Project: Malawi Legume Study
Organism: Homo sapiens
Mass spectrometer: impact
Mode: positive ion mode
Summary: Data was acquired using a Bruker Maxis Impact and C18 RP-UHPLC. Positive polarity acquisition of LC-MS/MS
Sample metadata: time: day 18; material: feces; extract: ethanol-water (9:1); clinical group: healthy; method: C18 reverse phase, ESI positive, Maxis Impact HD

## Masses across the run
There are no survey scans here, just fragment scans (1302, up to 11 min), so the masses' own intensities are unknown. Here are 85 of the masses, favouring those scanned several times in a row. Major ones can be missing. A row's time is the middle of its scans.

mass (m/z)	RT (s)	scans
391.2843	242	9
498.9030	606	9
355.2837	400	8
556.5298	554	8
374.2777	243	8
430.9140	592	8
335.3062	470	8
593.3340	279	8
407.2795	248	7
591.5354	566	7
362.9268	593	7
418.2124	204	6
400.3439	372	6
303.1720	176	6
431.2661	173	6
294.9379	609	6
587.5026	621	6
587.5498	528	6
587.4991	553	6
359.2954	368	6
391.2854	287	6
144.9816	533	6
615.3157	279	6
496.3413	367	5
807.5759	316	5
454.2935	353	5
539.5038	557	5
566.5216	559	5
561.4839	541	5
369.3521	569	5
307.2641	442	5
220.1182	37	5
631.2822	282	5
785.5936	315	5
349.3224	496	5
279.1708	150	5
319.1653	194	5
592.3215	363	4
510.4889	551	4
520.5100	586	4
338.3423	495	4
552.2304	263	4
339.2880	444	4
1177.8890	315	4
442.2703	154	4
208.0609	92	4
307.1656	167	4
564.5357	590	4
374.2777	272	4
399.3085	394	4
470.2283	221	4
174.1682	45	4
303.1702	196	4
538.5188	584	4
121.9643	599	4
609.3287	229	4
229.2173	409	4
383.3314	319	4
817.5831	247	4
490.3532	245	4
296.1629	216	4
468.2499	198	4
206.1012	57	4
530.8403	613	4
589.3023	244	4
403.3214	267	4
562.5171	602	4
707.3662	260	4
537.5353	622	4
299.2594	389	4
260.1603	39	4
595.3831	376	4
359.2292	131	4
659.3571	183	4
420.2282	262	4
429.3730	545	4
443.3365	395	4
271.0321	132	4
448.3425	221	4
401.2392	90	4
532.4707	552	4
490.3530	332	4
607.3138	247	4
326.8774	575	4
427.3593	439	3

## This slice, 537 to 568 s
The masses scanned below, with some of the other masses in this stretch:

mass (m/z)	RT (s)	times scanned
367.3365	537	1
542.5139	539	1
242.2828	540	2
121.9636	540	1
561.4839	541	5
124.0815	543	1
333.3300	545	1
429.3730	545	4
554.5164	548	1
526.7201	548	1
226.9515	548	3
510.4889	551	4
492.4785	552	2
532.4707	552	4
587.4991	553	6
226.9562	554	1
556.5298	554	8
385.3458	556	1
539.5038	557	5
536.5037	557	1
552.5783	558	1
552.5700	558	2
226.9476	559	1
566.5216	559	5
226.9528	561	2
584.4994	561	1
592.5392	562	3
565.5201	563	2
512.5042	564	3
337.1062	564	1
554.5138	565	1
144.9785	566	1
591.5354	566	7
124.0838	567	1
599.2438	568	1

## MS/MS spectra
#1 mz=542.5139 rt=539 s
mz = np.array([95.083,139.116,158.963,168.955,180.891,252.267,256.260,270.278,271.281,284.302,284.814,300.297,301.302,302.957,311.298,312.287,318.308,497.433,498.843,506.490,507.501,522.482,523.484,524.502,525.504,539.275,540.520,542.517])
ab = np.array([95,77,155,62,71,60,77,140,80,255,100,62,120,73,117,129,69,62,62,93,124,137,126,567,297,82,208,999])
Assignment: Ion formula probably C33H68NO4+.

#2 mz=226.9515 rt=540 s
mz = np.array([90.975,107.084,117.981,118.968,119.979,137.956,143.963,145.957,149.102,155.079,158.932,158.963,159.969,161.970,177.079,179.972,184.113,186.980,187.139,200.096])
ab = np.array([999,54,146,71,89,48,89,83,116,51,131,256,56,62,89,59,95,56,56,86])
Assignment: Reads as salt cluster ion. This scan alone may not settle the call. (p = 0.95)

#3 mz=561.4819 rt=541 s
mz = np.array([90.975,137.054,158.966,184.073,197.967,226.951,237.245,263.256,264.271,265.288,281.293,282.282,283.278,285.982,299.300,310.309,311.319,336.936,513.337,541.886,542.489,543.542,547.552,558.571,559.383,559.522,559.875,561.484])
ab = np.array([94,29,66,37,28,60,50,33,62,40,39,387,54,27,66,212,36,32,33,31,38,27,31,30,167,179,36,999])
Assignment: Ion formula probably C34H66NaO4+. Another ion of the same compound would help confirm this.

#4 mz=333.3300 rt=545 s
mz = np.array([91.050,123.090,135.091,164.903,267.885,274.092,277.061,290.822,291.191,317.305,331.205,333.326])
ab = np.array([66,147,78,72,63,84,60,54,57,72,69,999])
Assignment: Composition C22H41N2+; not identified further. This scan alone may not settle the call.

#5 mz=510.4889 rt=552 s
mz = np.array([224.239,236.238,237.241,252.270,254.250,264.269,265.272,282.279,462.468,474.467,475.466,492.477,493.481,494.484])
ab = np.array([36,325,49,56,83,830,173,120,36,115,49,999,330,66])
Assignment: [M+H]+ of Cer 32:1;O2, C32H63NO3 (rule-based lipid annotation).
Fragment ions: 492.477: C32H62NO2+ (H2O lost); 474.467: C32H60NO+ (2 H2O lost); 282.279: C18H36NO+; 264.269: C18H34N+; 254.250: C16H32NO+; 252.270: C17H34N+; 236.238: C16H30N+

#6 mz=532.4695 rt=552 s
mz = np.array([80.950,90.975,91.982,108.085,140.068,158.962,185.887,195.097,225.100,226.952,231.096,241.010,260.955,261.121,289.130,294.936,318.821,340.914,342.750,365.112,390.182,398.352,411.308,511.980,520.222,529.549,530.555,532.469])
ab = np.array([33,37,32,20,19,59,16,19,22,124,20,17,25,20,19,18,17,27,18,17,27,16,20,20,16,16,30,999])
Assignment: Appears at about the same time as scan 5, and the two masses fit one molecule, C32H63NO3, as [M+H]+ there and [M+Na]+ here. So this ion is probably C32H63NNaO3+.

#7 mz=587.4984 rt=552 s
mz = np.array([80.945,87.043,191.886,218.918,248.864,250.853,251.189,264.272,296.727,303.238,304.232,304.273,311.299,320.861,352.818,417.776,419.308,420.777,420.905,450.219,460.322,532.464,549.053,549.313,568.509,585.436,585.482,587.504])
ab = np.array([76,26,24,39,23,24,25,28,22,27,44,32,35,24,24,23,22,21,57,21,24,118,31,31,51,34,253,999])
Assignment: Ion formula probably C36H68NaO4+. This scan alone may not settle the call.

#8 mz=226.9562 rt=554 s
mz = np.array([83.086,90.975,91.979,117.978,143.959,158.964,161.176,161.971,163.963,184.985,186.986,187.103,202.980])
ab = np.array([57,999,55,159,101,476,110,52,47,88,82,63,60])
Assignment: Reads as inorganic or metal-containing ion. (p = 0.80)

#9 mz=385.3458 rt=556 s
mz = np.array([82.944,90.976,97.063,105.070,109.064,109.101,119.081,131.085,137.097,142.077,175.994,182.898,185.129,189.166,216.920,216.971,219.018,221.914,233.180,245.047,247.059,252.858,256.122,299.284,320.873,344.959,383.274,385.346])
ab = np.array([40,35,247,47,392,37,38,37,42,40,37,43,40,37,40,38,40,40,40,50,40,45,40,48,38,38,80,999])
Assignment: Ion formula probably C27H45O+.

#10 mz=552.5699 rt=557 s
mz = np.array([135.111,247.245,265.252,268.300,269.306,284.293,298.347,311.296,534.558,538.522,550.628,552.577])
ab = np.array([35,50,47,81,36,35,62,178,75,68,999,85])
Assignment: Composition C36H74NO2+; not identified further. This scan alone may not settle the call. Some main peaks are unassigned, so the spectrum may be mixed.

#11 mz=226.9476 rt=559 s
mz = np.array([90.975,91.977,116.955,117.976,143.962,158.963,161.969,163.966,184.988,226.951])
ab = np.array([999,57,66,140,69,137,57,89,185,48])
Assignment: Reads as inorganic or metal-containing ion. (p = 0.80)

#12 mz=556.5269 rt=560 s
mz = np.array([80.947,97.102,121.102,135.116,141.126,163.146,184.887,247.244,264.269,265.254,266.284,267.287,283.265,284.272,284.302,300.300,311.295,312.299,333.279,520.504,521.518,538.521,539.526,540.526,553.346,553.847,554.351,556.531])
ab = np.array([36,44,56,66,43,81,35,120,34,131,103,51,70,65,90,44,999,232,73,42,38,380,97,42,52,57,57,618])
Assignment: Tentatively the lipid Cer 34:0;O3 (C34H69NO4, [M+H]+). This scan alone may not settle the call. (p = 0.54).
Fragment ions: 556.531: C34H70NO4+ precursor; 538.521: C34H68NO3+ (H2O lost); 311.295: C20H39O2+; 283.265: C18H35O2+; 266.284: C18H36N+; 265.254: C18H33O+; 247.244: C18H31+; 135.116: C10H15+; 121.102: C9H13+; 97.102: C7H13+

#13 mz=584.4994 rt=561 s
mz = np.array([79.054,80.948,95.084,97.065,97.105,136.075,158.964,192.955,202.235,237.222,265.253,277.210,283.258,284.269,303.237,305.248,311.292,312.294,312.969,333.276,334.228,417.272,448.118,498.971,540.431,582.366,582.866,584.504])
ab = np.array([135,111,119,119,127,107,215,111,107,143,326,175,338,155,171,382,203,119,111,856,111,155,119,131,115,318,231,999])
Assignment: Ion formula probably C36H67NNaO3+. Another ion of the same compound would help confirm this.

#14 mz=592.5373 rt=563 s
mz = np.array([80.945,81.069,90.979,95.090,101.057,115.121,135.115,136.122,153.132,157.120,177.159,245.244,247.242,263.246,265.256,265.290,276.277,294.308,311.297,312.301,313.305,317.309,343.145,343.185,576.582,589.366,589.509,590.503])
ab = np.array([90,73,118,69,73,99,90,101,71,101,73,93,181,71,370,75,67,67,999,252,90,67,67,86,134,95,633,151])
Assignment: Ion formula probably C38H71O4+. The selected precursor is its M+1 isotope peak.

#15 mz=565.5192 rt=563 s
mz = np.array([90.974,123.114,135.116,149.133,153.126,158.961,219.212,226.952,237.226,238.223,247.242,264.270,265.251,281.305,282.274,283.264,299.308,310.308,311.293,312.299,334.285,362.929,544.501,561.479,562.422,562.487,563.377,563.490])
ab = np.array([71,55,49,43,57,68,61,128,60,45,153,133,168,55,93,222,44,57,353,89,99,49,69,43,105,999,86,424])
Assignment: Ion formula probably C36H69O4+. Some main peaks are unassigned, so the spectrum may be mixed.

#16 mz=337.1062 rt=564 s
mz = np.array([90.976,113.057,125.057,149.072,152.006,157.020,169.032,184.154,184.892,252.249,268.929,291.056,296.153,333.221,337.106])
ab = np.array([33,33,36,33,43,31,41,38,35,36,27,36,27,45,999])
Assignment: Ion formula probably C20H17O5+. This scan alone may not settle the call.

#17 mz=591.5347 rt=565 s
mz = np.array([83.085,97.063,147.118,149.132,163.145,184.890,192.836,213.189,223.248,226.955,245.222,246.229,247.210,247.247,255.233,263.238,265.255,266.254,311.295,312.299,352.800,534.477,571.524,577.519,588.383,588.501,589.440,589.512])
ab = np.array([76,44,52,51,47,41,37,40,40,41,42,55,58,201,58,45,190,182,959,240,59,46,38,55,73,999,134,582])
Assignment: Ion formula probably C38H71O4+. This scan alone may not settle the call. Some main peaks are unassigned, so the spectrum may be mixed.

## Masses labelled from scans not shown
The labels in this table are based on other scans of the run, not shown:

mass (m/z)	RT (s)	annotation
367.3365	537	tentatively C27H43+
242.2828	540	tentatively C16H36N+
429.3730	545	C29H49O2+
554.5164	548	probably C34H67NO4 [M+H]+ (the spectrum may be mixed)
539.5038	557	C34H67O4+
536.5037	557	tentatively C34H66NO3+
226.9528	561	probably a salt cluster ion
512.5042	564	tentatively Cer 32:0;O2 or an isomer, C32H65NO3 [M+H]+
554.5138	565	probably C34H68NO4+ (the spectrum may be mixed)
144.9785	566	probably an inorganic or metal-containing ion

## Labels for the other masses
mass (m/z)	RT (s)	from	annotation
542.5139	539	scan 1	tentatively C33H68NO4+
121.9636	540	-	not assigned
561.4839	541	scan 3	tentatively C34H66NaO4+
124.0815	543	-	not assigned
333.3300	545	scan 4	probably C22H41N2+
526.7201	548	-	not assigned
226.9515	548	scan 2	probably a salt cluster ion
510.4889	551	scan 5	Cer 32:1;O2, C32H63NO3 [M+H]+
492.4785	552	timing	probably [M+H-H2O]+ of the molecule that gives 510.4889 (Cer 32:1;O2)
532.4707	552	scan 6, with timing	probably [M+Na]+ of the molecule that gives 510.4889 (Cer 32:1;O2)
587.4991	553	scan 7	tentatively C36H68NaO4+
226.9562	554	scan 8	probably an inorganic or metal-containing ion
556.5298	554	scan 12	tentatively Cer 34:0;O3, C34H69NO4 [M+H]+
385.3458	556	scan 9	tentatively C27H45O+
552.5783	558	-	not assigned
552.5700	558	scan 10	probably C36H74NO2+ (the spectrum may be mixed)
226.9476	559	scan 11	probably an inorganic or metal-containing ion
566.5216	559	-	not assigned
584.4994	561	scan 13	tentatively C36H67NNaO3+
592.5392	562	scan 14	perhaps an isotope peak of C38H71O4+
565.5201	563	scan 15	tentatively C36H69O4+ (the spectrum may be mixed)
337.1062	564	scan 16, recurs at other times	tentatively C20H17O5+ (perhaps background, or a peak's tail)
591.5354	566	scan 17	tentatively C38H71O4+ (the spectrum may be mixed)
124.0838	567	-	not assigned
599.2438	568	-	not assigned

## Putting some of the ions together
- At 551 s, 3 masses probably come from one molecule, Cer 32:1;O2 (C32H63NO3): 510.4889 [M+H]+, 532.4707 [M+Na]+ and 492.4785 [M+H-H2O]+.